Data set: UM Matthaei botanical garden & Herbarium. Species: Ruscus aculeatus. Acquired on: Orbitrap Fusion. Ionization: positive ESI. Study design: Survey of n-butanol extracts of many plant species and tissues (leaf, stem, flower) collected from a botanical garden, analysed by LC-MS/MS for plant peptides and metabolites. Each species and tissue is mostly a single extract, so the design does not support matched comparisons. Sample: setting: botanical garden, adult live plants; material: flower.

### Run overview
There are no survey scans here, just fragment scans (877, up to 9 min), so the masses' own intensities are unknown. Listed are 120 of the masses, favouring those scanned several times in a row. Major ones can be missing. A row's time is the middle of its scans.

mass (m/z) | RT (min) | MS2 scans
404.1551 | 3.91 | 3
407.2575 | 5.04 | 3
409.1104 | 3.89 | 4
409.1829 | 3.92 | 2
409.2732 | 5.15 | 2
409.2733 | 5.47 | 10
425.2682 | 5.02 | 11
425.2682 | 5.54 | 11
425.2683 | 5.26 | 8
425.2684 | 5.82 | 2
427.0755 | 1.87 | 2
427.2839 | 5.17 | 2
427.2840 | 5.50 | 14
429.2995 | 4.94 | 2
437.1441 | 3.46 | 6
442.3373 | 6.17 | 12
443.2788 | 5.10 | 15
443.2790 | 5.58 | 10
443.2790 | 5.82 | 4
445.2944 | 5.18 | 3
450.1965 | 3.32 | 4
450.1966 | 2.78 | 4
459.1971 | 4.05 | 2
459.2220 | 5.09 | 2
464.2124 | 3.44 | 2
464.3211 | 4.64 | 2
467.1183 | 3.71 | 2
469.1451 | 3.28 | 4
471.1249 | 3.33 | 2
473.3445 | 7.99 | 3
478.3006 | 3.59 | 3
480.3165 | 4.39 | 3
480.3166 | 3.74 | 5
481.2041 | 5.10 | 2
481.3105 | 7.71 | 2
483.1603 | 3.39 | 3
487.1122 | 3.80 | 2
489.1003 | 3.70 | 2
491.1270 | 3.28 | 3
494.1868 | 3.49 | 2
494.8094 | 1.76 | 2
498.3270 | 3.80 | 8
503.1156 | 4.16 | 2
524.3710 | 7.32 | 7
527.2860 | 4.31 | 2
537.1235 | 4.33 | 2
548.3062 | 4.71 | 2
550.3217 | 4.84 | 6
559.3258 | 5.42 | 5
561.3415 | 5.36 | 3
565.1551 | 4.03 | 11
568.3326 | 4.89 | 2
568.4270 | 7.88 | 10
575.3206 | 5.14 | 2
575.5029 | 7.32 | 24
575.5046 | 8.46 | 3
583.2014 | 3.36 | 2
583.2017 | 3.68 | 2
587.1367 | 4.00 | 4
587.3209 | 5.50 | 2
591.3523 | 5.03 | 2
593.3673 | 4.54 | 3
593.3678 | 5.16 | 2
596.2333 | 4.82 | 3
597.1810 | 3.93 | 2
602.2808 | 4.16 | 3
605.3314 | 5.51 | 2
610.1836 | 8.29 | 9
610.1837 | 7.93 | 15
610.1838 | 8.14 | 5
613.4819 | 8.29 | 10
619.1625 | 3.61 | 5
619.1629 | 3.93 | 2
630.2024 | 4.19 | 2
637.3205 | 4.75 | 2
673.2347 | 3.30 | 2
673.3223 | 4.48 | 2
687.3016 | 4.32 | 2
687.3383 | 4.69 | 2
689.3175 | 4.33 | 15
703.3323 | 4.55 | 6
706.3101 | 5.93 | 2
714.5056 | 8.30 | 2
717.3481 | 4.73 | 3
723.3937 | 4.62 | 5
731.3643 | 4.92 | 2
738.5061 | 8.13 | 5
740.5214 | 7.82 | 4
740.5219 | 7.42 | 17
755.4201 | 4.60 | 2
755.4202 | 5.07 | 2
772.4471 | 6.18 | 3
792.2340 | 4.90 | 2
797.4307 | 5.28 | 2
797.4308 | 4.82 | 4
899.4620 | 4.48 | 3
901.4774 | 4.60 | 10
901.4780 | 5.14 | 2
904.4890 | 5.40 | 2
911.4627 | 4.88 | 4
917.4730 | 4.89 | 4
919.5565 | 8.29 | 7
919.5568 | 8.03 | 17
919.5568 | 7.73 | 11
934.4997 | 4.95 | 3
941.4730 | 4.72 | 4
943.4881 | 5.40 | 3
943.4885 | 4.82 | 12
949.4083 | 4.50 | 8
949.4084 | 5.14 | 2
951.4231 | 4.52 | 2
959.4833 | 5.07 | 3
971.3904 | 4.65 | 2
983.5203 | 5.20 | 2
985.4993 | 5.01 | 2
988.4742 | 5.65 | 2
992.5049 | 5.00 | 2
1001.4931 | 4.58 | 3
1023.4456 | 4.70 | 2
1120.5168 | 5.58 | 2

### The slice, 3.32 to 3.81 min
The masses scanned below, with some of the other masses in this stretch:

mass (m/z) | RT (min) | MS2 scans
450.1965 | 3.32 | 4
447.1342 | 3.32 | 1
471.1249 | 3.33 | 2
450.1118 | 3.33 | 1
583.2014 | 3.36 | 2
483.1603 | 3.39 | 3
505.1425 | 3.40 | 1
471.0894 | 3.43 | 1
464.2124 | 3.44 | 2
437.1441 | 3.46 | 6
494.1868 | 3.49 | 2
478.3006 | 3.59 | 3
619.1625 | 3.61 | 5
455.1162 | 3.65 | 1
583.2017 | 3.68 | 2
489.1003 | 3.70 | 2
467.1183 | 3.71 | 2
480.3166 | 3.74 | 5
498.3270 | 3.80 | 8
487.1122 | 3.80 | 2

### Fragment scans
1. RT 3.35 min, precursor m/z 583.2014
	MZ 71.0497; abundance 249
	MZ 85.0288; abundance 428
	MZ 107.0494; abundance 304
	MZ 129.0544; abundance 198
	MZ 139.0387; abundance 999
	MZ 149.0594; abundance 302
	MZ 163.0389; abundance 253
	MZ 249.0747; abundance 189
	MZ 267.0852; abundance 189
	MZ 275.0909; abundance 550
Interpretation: C27H35O14+; most likely C27H34O14 as [M+H]+. No structure assigned.
Candidates for C27H34O14 [M+H]+, with the chance of each: CC1OC(OCC2OC(Oc3cc(O)c4c(c3)OC(c3ccc(O)cc3)C(O)C4)C(O)C(O)C2O)C(O)C(O)C1O (in silico): 0.12; CC1OC(OCC2OC(Oc3cc(O)cc4c3CC(O)C(c3ccc(O)cc3)O4)C(O)C(O)C2O)C(O)C(O)C1O (in silico): 0.03; none of these: 0.85
Peak assignments: 275.0909 C15H15O5+; 163.0389 C9H7O3+; 149.0594 C9H9O2+; 139.0387 C7H7O3+; 129.0544 C6H9O3+; 107.0494 C7H7O+; 85.0288 C4H5O2+; 71.0497 C4H7O+

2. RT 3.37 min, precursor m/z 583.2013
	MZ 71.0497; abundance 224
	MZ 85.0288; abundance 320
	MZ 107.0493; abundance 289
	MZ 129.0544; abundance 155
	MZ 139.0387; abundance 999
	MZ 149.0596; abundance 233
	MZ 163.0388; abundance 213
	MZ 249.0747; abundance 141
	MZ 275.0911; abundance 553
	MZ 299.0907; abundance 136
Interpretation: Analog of Neoeriocitrin (CC1OC(OC2C(Oc3cc(O)c4c(c3)OC(c3ccc(O)c(O)c3)CC4=O)OC(CO)C(O)C2O)C(O)C(O)C1O); mass difference -13.9793, +H2 -O. Likely C27H34O14, observed as [M+H]+. The link is tentative.
Peak assignments: 299.0907 C17H15O5+; 275.0911 C15H15O5+; 163.0388 C9H7O3+; 149.0596 C9H9O2+; 139.0387 C7H7O3+; 129.0544 C6H9O3+; 85.0288 C4H5O2+; 71.0497 C4H7O+

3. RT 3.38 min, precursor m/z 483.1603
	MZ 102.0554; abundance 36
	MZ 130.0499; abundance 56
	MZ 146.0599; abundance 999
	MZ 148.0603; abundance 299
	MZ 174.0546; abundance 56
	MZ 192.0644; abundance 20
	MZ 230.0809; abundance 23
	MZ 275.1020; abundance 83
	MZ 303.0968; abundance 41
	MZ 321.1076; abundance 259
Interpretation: C21H27N2O11+; most likely C21H26N2O11 as [M+H]+. No structure assigned.
Candidates for C21H26N2O11 [M+H]+, with the chance of each: O=C(O)CCC(NC(=O)Cc1c[nH]c2cc(OC3OC(CO)C(O)C(O)C3O)ccc12)C(=O)O (in silico): 0.06; O=C(O)CCC(NC(=O)Cc1c[nH]c2ccc(OC3OC(CO)C(O)C(O)C3O)cc12)C(=O)O (in silico): 0.06; none of these: 0.88
Peak assignments: 321.1076 C15H17N2O6+ (loss of C6H10O5); 303.0968 C15H15N2O5+ (loss of C6H12O6); 275.1020 C14H15N2O4+; 174.0546 C10H8NO2+; 148.0603 C5H10NO4+; 146.0599 C9H8NO+; 130.0499 C5H8NO3+

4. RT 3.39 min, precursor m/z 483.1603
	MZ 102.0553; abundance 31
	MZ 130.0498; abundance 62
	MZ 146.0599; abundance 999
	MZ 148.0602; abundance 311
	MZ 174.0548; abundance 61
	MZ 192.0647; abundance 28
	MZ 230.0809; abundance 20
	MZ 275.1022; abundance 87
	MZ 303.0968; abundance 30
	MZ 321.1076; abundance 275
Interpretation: C21H27N2O11+; most likely C21H26N2O11 as [M+H]+. No structure assigned.
Candidates for C21H26N2O11 [M+H]+, with the chance of each: O=C(O)CCC(NC(=O)Cc1c[nH]c2cc(OC3OC(CO)C(O)C(O)C3O)ccc12)C(=O)O (in silico): 0.06; O=C(O)CCC(NC(=O)Cc1c[nH]c2ccc(OC3OC(CO)C(O)C(O)C3O)cc12)C(=O)O (in silico): 0.06; none of these: 0.88
Peak assignments: 321.1076 C15H17N2O6+ (loss of C6H10O5); 275.1022 C14H15N2O4+; 174.0548 C10H8NO2+; 148.0602 C5H10NO4+; 146.0599 C9H8NO+; 130.0498 C5H8NO3+

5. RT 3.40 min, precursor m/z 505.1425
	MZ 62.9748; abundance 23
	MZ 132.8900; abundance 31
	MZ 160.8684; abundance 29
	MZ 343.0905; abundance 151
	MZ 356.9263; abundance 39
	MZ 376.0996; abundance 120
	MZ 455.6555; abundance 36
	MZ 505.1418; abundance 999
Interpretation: Elutes with scan 3, and the two masses fit one molecule, C21H26N2O11, as [M+H]+ there and [M+Na]+ here. The ion is then C21H26N2NaO11+.
Peak assignments: 505.1418 C21H26N2NaO11+ (precursor); 376.0996 C16H19NNaO8+ (loss of C5H7NO3); 343.0905 C15H16N2NaO6+ (loss of C6H10O5)

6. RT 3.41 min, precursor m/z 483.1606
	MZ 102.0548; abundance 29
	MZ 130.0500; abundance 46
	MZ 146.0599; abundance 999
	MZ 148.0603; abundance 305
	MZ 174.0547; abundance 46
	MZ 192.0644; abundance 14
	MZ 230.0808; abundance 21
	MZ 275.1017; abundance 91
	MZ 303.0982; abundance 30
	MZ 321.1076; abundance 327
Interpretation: C21H27N2O11+; most likely C21H26N2O11 as [M+H]+. No structure assigned.
Candidates for C21H26N2O11 [M+H]+, with the chance of each: O=C(O)CCC(NC(=O)Cc1c[nH]c2cc(OC3OC(CO)C(O)C(O)C3O)ccc12)C(=O)O (in silico): 0.06; O=C(O)CCC(NC(=O)Cc1c[nH]c2ccc(OC3OC(CO)C(O)C(O)C3O)cc12)C(=O)O (in silico): 0.06; none of these: 0.88
Peak assignments: 321.1076 C15H17N2O6+ (loss of C6H10O5); 174.0547 C10H8NO2+; 148.0603 C5H10NO4+; 146.0599 C9H8NO+; 130.0500 C5H8NO3+

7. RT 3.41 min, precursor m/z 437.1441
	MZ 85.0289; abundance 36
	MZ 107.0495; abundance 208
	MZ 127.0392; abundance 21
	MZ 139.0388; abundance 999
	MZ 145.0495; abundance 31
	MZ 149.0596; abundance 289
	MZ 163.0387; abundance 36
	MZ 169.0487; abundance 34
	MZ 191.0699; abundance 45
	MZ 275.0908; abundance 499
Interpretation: OCC1OC(Oc2cc(O)c3c(c2)OC(c2ccc(O)cc2)C(O)C3)C(O)C(O)C1O or a close isomer (C21H24O10, [M+H]+). Likely class: Flavonoids.
Candidates for C21H24O10 [M+H]+, with the chance of each: OCC1OC(Oc2cc(O)c3c(c2)OC(c2ccc(O)cc2)C(O)C3)C(O)C(O)C1O: 0.39; epiafzelechin 3-o-beta-d-allopyranoside, OCC1OC(OC2Cc3c(O)cc(O)cc3OC2c2ccc(O)cc2)C(O)C(O)C1O: 0.07; OCC1OC(Oc2cc(O)cc3c2CC(O)C(c2ccc(O)cc2)O3)C(O)C(O)C1O: 0.04; OCC1OC(Oc2ccc(C3Oc4cc(O)cc(O)c4CC3O)cc2)C(O)C(O)C1O: 0.04; none of these: 0.46
Peak assignments: 275.0908 C15H15O5+ (loss of C6H10O5); 191.0699 C11H11O3+; 149.0596 C9H9O2+; 139.0388 C7H7O3+; 107.0495 C7H7O+

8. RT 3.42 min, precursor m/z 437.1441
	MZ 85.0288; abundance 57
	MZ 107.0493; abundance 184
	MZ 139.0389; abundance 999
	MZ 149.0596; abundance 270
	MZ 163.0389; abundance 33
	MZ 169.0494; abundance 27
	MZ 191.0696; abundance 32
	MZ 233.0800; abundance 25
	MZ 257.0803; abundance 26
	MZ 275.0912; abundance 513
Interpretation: OCC1OC(Oc2cc(O)c3c(c2)OC(c2ccc(O)cc2)C(O)C3)C(O)C(O)C1O or a close isomer (C21H24O10, [M+H]+).
Candidates for C21H24O10 [M+H]+, with the chance of each: OCC1OC(Oc2cc(O)c3c(c2)OC(c2ccc(O)cc2)C(O)C3)C(O)C(O)C1O: 0.39; epiafzelechin 3-o-beta-d-allopyranoside, OCC1OC(OC2Cc3c(O)cc(O)cc3OC2c2ccc(O)cc2)C(O)C(O)C1O: 0.07; OCC1OC(Oc2cc(O)cc3c2CC(O)C(c2ccc(O)cc2)O3)C(O)C(O)C1O: 0.04; OCC1OC(Oc2ccc(C3Oc4cc(O)cc(O)c4CC3O)cc2)C(O)C(O)C1O: 0.04; none of these: 0.46
Peak assignments: 275.0912 C15H15O5+ (loss of C6H10O5); 149.0596 C9H9O2+; 139.0389 C7H7O3+; 107.0493 C7H7O+; 85.0288 C4H5O2+

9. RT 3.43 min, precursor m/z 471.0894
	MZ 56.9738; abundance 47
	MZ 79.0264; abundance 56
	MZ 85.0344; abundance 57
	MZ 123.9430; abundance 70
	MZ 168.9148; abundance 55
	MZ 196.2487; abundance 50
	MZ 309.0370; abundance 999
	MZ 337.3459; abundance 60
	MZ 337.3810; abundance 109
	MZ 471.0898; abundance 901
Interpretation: Composition C21H20NaO11+; not identified further.
Candidates for C21H20O11 [M+Na]+, with the chance of each: Maritimetin-6-O-glucoside, O=C1C(=Cc2ccc(O)c(O)c2)Oc2c1ccc(OC1OC(CO)C(O)C(O)C1O)c2O: 0.09; aureusidin 6-O-beta-glucoside, O=C1C(=Cc2ccc(O)c(O)c2)Oc2cc(OC3OC(CO)C(O)C(O)C3O)cc(O)c21: 0.05; none of these: 0.86
Peak assignments: 471.0898 C21H20NaO11+ (precursor); 309.0370 C15H10NaO6+ (loss of C6H10O5)

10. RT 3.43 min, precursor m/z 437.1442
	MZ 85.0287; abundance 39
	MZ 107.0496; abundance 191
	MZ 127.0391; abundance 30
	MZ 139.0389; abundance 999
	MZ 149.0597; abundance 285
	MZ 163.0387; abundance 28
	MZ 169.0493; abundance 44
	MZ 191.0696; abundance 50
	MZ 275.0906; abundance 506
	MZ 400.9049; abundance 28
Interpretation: OCC1OC(Oc2cc(O)c3c(c2)OC(c2ccc(O)cc2)C(O)C3)C(O)C(O)C1O or a close isomer (C21H24O10, [M+H]+).
Candidates for C21H24O10 [M+H]+, with the chance of each: OCC1OC(Oc2cc(O)c3c(c2)OC(c2ccc(O)cc2)C(O)C3)C(O)C(O)C1O: 0.39; epiafzelechin 3-o-beta-d-allopyranoside, OCC1OC(OC2Cc3c(O)cc(O)cc3OC2c2ccc(O)cc2)C(O)C(O)C1O: 0.07; OCC1OC(Oc2cc(O)cc3c2CC(O)C(c2ccc(O)cc2)O3)C(O)C(O)C1O: 0.04; OCC1OC(Oc2ccc(C3Oc4cc(O)cc(O)c4CC3O)cc2)C(O)C(O)C1O: 0.04; none of these: 0.46
Peak assignments: 275.0906 C15H15O5+ (loss of C6H10O5); 191.0696 C11H11O3+; 169.0493 C8H9O4+; 149.0597 C9H9O2+; 139.0389 C7H7O3+; 107.0496 C7H7O+

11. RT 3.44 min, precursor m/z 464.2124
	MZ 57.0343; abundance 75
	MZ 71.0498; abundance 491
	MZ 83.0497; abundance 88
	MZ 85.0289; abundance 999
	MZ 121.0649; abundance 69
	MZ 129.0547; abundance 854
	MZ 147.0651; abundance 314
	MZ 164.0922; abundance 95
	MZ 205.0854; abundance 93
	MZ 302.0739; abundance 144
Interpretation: C20H34NO11+; most likely C20H30O11 as [M+NH4]+. No structure assigned.
Candidates for C20H30O11 [M+NH4]+, with the chance of each: crosatoside B, CC1OC(OC2C(OCCc3ccc(O)cc3)OC(CO)C(O)C2O)C(O)C(O)C1O: 0.08; CC1OC(OCC2OC(Oc3ccc(CCO)cc3)C(O)C(O)C2O)C(O)C(O)C1O: 0.07; CC1OC(OCC2OC(OCCc3ccc(O)cc3)C(O)C(O)C2O)C(O)C(O)C1O: 0.05; none of these: 0.80
Peak assignments: 205.0854 C12H13O3+; 164.0922 C6H14NO4+; 147.0651 C6H11O4+; 129.0547 C6H9O3+; 121.0649 C8H9O+; 85.0289 C4H5O2+; 83.0497 C5H7O+; 71.0498 C4H7O+; 57.0343 C3H5O+

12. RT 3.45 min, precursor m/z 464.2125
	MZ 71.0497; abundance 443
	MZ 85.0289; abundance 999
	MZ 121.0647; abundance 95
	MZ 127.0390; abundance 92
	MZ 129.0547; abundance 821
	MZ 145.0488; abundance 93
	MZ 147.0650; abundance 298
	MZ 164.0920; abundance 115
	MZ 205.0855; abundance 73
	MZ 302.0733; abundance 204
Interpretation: C20H34NO11+; most likely C20H30O11 as [M+NH4]+. No structure assigned.
Candidates for C20H30O11 [M+NH4]+, with the chance of each: crosatoside B, CC1OC(OC2C(OCCc3ccc(O)cc3)OC(CO)C(O)C2O)C(O)C(O)C1O: 0.08; CC1OC(OCC2OC(Oc3ccc(CCO)cc3)C(O)C(O)C2O)C(O)C(O)C1O: 0.07; CC1OC(OCC2OC(OCCc3ccc(O)cc3)C(O)C(O)C2O)C(O)C(O)C1O: 0.05; none of these: 0.80
Peak assignments: 205.0855 C12H13O3+; 164.0920 C6H14NO4+; 147.0650 C6H11O4+; 145.0488 C6H9O4+; 129.0547 C6H9O3+; 127.0390 C6H7O3+; 121.0647 C8H9O+; 85.0289 C4H5O2+; 71.0497 C4H7O+

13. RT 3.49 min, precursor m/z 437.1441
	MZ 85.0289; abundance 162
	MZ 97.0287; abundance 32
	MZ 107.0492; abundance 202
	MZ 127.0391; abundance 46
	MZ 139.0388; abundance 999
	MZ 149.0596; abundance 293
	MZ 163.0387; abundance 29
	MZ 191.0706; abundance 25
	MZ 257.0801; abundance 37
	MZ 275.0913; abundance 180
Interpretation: Level 3: C21H24O10 | [M+H]+ | OCC1OC(Oc2cc(O)c3c(c2)OC(c2ccc(O)cc2)C(O)C3)C(O)C(O)C1O or isomer.
Peak assignments: 275.0913 C15H15O5+ (loss of C6H10O5); 257.0801 C15H13O4+ (loss of C6H12O6); 191.0706 C11H11O3+; 163.0387 C9H7O3+; 149.0596 C9H9O2+; 139.0388 C7H7O3+; 107.0492 C7H7O+

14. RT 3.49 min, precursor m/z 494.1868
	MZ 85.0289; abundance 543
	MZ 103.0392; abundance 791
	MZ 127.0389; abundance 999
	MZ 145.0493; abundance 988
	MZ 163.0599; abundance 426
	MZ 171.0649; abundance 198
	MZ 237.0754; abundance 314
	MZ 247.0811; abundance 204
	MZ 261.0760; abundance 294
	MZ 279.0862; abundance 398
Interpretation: C20H32NO13+; most likely C20H28O13 as [M+NH4]+. No structure assigned. Likely class: Saccharolipids.
Peak assignments: 261.0760 C14H13O5+; 247.0811 C10H15O7+; 237.0754 C12H13O5+; 171.0649 C8H11O4+; 163.0599 C6H11O5+; 145.0493 C6H9O4+; 127.0389 C6H7O3+; 103.0392 C4H7O3+; 85.0289 C4H5O2+

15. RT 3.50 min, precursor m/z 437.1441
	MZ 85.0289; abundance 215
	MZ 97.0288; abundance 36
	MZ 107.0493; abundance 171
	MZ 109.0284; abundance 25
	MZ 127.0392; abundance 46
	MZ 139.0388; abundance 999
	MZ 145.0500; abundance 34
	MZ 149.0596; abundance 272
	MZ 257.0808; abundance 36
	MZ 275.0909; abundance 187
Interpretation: OCC1OC(Oc2cc(O)c3c(c2)OC(c2ccc(O)cc2)C(O)C3)C(O)C(O)C1O or a close isomer (C21H24O10, [M+H]+).
Candidates for C21H24O10 [M+H]+, with the chance of each: OCC1OC(Oc2cc(O)c3c(c2)OC(c2ccc(O)cc2)C(O)C3)C(O)C(O)C1O: 0.38; epiafzelechin 3-o-beta-d-allopyranoside, OCC1OC(OC2Cc3c(O)cc(O)cc3OC2c2ccc(O)cc2)C(O)C(O)C1O: 0.07; OCC1OC(Oc2cc(O)cc3c2CC(O)C(c2ccc(O)cc2)O3)C(O)C(O)C1O: 0.04; OCC1OC(Oc2ccc(C3Oc4cc(O)cc(O)c4CC3O)cc2)C(O)C(O)C1O: 0.04; none of these: 0.47
Peak assignments: 275.0909 C15H15O5+ (loss of C6H10O5); 149.0596 C9H9O2+; 139.0388 C7H7O3+; 127.0392 C6H7O3+; 107.0493 C7H7O+; 85.0289 C4H5O2+

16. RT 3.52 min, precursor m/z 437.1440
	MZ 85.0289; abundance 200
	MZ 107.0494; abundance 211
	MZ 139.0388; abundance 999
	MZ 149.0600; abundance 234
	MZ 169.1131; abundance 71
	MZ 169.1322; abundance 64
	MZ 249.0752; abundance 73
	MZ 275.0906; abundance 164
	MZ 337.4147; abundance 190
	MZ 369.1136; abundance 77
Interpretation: Likely OCC1OC(Oc2cc(O)c3c(c2)OC(c2ccc(O)cc2)C(O)C3)C(O)C(O)C1O or a close isomer (C21H24O10, [M+H]+). Likely class: Flavonoids.
Candidates for C21H24O10 [M+H]+, with the chance of each: OCC1OC(Oc2cc(O)c3c(c2)OC(c2ccc(O)cc2)C(O)C3)C(O)C(O)C1O: 0.36; epiafzelechin 3-o-beta-d-allopyranoside, OCC1OC(OC2Cc3c(O)cc(O)cc3OC2c2ccc(O)cc2)C(O)C(O)C1O: 0.07; OCC1OC(Oc2cc(O)cc3c2CC(O)C(c2ccc(O)cc2)O3)C(O)C(O)C1O: 0.04; OCC1OC(Oc2ccc(C3Oc4cc(O)cc(O)c4CC3O)cc2)C(O)C(O)C1O: 0.04; none of these: 0.49
Peak assignments: 275.0906 C15H15O5+ (loss of C6H10O5); 249.0752 C13H13O5+ (loss of C8H12O5); 149.0600 C9H9O2+; 139.0388 C7H7O3+; 107.0494 C7H7O+; 85.0289 C4H5O2+

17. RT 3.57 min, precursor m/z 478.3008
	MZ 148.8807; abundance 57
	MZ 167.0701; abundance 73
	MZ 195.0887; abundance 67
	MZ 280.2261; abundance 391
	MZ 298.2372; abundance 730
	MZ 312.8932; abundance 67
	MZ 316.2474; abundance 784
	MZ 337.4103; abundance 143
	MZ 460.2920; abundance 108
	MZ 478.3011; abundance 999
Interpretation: Best ion formula, uncertain: C23H44NO9+.
Peak assignments: 478.3011 C23H44NO9+ (precursor); 460.2920 C23H42NO8+ (loss of H2O); 316.2474 C17H34NO4+ (loss of C6H10O5); 298.2372 C17H32NO3+ (loss of C6H12O6); 167.0701 C9H11O3+

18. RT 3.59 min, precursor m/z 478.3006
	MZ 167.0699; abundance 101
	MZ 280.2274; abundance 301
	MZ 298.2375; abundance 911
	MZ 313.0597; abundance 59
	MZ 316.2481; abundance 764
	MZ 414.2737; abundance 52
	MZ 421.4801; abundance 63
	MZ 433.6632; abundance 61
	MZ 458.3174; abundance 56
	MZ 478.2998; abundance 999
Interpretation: Best ion formula, uncertain: C23H44NO9+.
Peak assignments: 478.2998 C23H44NO9+ (precursor); 316.2481 C17H34NO4+ (loss of C6H10O5); 298.2375 C17H32NO3+ (loss of C6H12O6); 280.2274 C17H30NO2+ (loss of C6H14O7); 167.0699 C9H11O3+

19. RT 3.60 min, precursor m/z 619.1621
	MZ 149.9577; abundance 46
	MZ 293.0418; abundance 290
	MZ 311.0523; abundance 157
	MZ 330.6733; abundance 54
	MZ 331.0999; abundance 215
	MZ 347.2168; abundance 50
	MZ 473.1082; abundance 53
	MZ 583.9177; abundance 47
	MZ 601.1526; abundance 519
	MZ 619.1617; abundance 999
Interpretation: C27H32NaO15+; most likely C27H32O15 as [M+Na]+. No structure assigned.
Peak assignments: 619.1617 C27H32NaO15+ (precursor); 601.1526 C27H30NaO14+ (loss of H2O); 473.1082 C23H21O11+; 331.0999 C12H20NaO9+; 311.0523 C15H12NaO6+; 293.0418 C15H10NaO5+

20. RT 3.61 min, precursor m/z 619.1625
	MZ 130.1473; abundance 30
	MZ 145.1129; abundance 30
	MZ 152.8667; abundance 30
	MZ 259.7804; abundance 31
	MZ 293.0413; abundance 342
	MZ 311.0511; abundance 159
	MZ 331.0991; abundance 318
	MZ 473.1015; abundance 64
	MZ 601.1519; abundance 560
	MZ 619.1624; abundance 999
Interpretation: C27H32NaO15+; most likely C27H32O15 as [M+Na]+. No structure assigned.
Peak assignments: 619.1624 C27H32NaO15+ (precursor); 601.1519 C27H30NaO14+ (loss of H2O); 331.0991 C12H20NaO9+; 293.0413 C15H10NaO5+

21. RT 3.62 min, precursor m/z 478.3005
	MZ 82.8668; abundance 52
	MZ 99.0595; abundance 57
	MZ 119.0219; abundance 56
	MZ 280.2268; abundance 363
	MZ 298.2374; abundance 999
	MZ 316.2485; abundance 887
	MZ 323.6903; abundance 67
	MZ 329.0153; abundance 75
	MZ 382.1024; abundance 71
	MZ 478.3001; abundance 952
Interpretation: Best ion formula, uncertain: C23H44NO9+.
Peak assignments: 478.3001 C23H44NO9+ (precursor); 316.2485 C17H34NO4+ (loss of C6H10O5); 298.2374 C17H32NO3+ (loss of C6H12O6); 280.2268 C17H30NO2+ (loss of C6H14O7)

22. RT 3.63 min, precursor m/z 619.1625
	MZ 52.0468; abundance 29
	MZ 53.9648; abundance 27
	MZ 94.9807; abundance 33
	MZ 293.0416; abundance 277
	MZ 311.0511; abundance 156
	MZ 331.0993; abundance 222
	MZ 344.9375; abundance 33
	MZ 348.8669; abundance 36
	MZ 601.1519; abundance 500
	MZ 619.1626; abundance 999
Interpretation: C27H32NaO15+; most likely C27H32O15 as [M+Na]+. No structure assigned.
Peak assignments: 619.1626 C27H32NaO15+ (precursor); 601.1519 C27H30NaO14+ (loss of H2O); 331.0993 C12H20NaO9+; 293.0416 C15H10NaO5+

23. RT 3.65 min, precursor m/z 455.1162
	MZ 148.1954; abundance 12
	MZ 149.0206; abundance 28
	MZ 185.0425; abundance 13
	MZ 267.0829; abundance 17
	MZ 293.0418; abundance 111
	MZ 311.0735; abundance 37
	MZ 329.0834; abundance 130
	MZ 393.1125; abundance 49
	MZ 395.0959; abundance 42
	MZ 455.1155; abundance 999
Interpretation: Tentatively Licoagroside B, Cc1occc(=O)c1OC1OC(COC(=O)CC(C)(O)CC(=O)O)C(O)C(O)C1O or a related isomer (C18H24O12, [M+Na]+). Likely class: Saccharolipids.
Peak assignments: 455.1155 C18H24NaO12+ (precursor); 395.0959 C16H20NaO10+ (loss of C2H4O2); 329.0834 C12H18NaO9+ (loss of C6H6O3); 311.0735 C12H16NaO8+ (loss of C6H8O4); 185.0425 C6H10NaO5+; 149.0206 C6H6NaO3+

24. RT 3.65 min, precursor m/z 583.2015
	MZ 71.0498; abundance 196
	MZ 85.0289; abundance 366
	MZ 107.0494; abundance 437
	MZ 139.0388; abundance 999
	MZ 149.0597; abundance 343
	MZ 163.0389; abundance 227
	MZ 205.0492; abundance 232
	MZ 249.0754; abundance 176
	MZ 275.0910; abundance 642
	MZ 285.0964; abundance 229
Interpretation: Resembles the [M+H]+ spectrum of Neoeriocitrin (CC1OC(OC2C(Oc3cc(O)c4c(c3)OC(c3ccc(O)c(O)c3)CC4=O)OC(CO)C(O)C2O)C(O)C(O)C1O, m/z 597.1814); the precursor differs by +H2 -O. So [M+H]+ of C27H34O14. Treat the relationship as a lead only.
Peak assignments: 275.0910 C15H15O5+; 249.0754 C13H13O5+; 205.0492 C11H9O4+; 163.0389 C9H7O3+; 149.0597 C9H9O2+; 139.0388 C7H7O3+; 85.0289 C4H5O2+; 71.0498 C4H7O+

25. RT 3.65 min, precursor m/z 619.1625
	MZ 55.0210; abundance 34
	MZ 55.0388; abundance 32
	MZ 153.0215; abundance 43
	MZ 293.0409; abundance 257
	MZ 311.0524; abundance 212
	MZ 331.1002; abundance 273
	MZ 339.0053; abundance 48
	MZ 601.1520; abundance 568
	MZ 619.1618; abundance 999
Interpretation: C27H32NaO15+; most likely C27H32O15 as [M+Na]+. No structure assigned.
Peak assignments: 619.1618 C27H32NaO15+ (precursor); 601.1520 C27H30NaO14+ (loss of H2O); 331.1002 C12H20NaO9+; 311.0524 C15H12NaO6+

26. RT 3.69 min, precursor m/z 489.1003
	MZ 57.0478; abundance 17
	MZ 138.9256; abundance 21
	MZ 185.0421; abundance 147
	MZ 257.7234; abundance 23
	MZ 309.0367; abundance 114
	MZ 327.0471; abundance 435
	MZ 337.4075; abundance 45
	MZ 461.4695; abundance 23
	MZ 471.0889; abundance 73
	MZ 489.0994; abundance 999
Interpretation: C21H22NaO12+; most likely C21H22O12 as [M+Na]+. No structure assigned.
Peak assignments: 489.0994 C21H22NaO12+ (precursor); 471.0889 C21H20NaO11+ (loss of H2O); 327.0471 C15H12NaO7+ (loss of C6H10O5); 309.0367 C15H10NaO6+ (loss of C6H12O6); 185.0421 C6H10NaO5+

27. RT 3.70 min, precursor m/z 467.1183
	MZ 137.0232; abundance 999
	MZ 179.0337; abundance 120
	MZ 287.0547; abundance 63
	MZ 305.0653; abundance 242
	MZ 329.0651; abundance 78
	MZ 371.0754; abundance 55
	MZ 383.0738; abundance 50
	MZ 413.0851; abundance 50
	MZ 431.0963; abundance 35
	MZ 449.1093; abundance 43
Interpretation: Elutes with scan 26, and the two masses fit one molecule, C21H22O12, as [M+Na]+ there and [M+H]+ here. So this ion is probably C21H23O12+.
Peak assignments: 449.1093 C21H21O11+ (loss of H2O); 371.0754 C19H15O8+; 329.0651 C17H13O7+ (loss of C4H10O5); 305.0653 C15H13O7+ (loss of C6H10O5); 287.0547 C15H11O6+ (loss of C6H12O6); 179.0337 C9H7O4+; 137.0232 C7H5O3+

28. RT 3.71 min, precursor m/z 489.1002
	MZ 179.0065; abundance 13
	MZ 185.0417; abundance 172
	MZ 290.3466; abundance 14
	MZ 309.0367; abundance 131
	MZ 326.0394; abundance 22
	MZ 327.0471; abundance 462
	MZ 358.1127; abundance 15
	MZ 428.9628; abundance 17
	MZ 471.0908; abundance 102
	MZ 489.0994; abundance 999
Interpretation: C21H22NaO12+; most likely C21H22O12 as [M+Na]+. No structure assigned.
Peak assignments: 489.0994 C21H22NaO12+ (precursor); 471.0908 C21H20NaO11+ (loss of H2O); 327.0471 C15H12NaO7+ (loss of C6H10O5); 309.0367 C15H10NaO6+ (loss of C6H12O6); 185.0417 C6H10NaO5+

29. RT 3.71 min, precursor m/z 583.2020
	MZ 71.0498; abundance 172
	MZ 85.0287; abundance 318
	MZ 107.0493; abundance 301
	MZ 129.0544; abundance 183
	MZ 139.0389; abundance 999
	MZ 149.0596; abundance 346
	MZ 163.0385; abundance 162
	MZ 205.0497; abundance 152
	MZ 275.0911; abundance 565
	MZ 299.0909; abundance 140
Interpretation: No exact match. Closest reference: Neoeriocitrin, CC1OC(OC2C(Oc3cc(O)c4c(c3)OC(c3ccc(O)c(O)c3)CC4=O)OC(CO)C(O)C2O)C(O)C(O)C1O ([M+H]+ 597.1814), shifted by -13.9793 (+H2 -O). Likely C27H34O14, observed as [M+H]+. The formula is firmer than the structure.
Peak assignments: 299.0909 C17H15O5+; 275.0911 C15H15O5+; 205.0497 C11H9O4+; 163.0385 C9H7O3+; 149.0596 C9H9O2+; 139.0389 C7H7O3+; 129.0544 C6H9O3+; 85.0287 C4H5O2+; 71.0498 C4H7O+

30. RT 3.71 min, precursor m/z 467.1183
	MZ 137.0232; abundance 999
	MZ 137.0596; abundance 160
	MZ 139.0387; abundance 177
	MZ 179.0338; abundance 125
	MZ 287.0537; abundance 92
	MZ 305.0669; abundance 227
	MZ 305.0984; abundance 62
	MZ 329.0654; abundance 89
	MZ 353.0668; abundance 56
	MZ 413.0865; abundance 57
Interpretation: Elutes with scan 26, and together they fit one molecule, C21H22O12, as [M+Na]+ there and [M+H]+ here. The ion is then C21H23O12+.
Peak assignments: 413.0865 C21H17O9+ (loss of 3 H2O); 353.0668 C19H13O7+; 329.0654 C17H13O7+ (loss of C4H10O5); 179.0338 C9H7O4+; 139.0387 C7H7O3+; 137.0596 C8H9O2+; 137.0232 C7H5O3+

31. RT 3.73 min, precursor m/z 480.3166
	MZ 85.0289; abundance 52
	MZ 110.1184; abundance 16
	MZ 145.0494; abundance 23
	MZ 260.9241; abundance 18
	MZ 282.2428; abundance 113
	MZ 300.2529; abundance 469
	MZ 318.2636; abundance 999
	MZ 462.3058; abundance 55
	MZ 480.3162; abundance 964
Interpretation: Composition C23H46NO9+; not identified further.
Peak assignments: 480.3162 C23H46NO9+ (precursor); 462.3058 C23H44NO8+ (loss of H2O); 318.2636 C17H36NO4+ (loss of C6H10O5); 300.2529 C17H34NO3+ (loss of C6H12O6); 282.2428 C17H32NO2+ (loss of C6H14O7); 85.0289 C4H5O2+

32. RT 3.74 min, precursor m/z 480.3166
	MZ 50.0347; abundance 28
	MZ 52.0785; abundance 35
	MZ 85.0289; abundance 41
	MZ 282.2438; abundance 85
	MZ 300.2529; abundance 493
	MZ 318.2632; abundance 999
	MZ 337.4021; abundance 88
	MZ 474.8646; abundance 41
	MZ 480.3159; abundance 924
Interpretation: C23H46NO9+; most likely C23H45NO9 as [M+H]+. No structure assigned.
Peak assignments: 480.3159 C23H46NO9+ (precursor); 318.2632 C17H36NO4+ (loss of C6H10O5); 300.2529 C17H34NO3+ (loss of C6H12O6); 282.2438 C17H32NO2+ (loss of C6H14O7); 85.0289 C4H5O2+

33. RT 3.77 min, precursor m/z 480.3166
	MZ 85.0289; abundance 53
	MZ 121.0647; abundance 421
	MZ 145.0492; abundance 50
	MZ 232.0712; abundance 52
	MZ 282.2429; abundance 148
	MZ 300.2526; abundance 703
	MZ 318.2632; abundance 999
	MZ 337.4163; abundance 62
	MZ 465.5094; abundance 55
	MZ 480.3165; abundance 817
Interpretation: C23H46NO9+; most likely C23H45NO9 as [M+H]+. No structure assigned. Likely class: Fatty Acyls.
Peak assignments: 480.3165 C23H46NO9+ (precursor); 318.2632 C17H36NO4+ (loss of C6H10O5); 300.2526 C17H34NO3+ (loss of C6H12O6); 282.2429 C17H32NO2+ (loss of C6H14O7); 145.0492 C6H9O4+; 121.0647 C8H9O+; 85.0289 C4H5O2+

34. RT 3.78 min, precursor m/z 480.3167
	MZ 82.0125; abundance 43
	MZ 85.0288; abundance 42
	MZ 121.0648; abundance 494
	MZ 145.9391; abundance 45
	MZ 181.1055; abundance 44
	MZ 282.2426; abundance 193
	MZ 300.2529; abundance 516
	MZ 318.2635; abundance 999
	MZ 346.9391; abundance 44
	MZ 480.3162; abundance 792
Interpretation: C23H46NO9+; most likely C23H45NO9 as [M+H]+. No structure assigned. Likely class: Fatty Acyls.
Peak assignments: 480.3162 C23H46NO9+ (precursor); 318.2635 C17H36NO4+ (loss of C6H10O5); 300.2529 C17H34NO3+ (loss of C6H12O6); 282.2426 C17H32NO2+ (loss of C6H14O7); 121.0648 C8H9O+; 85.0288 C4H5O2+

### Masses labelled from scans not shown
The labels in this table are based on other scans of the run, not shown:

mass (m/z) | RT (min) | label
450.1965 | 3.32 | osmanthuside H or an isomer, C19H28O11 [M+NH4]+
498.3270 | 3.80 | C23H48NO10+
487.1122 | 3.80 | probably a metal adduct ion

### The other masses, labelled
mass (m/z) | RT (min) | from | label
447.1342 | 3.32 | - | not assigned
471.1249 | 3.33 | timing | probably [M+K]+ of the molecule that gives 450.1965 (osmanthuside H or an isomer)
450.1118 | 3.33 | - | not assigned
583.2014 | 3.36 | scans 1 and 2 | probably C27H34O14 [M+H]+
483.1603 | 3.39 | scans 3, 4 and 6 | probably C21H26N2O11 [M+H]+
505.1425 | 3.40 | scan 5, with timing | probably [M+Na]+ of the molecule that gives 483.1603 (C21H26N2O11)
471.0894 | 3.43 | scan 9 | C21H20NaO11+
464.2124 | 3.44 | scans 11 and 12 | probably C20H30O11 [M+NH4]+
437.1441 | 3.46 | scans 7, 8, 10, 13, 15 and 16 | OCC1OC(Oc2cc(O)c3c(c2)OC(c2ccc(O)cc2)C(O)C3)C(O)C(O)C1O or an isomer, C21H24O10 [M+H]+
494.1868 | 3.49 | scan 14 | probably C20H28O13 [M+NH4]+
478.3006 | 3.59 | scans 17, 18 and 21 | tentatively C23H44NO9+
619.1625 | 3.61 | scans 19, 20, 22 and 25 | probably C27H32O15 [M+Na]+
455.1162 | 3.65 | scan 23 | tentatively Licoagroside B or an isomer, C18H24O12 [M+Na]+
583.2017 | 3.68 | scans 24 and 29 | probably C27H34O14 [M+H]+
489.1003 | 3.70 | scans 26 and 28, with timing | probably [M+Na]+ of the molecule that gives 467.1183 (C21H22O12)
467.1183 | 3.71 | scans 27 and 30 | probably C21H22O12 [M+H]+
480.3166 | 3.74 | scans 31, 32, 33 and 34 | probably C23H45NO9 [M+H]+

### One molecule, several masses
- At 3.32 min, 2 masses probably come from one molecule, osmanthuside H or an isomer (C19H28O11): 450.1965 [M+NH4]+ and 471.1249 [M+K]+.
- At 3.39 min, 2 masses probably come from one molecule, C21H26N2O11: 483.1603 [M+H]+ and 505.1425 [M+Na]+.
- At 3.71 min, 2 masses probably come from one molecule, C21H22O12: 467.1183 [M+H]+ and 489.1003 [M+Na]+.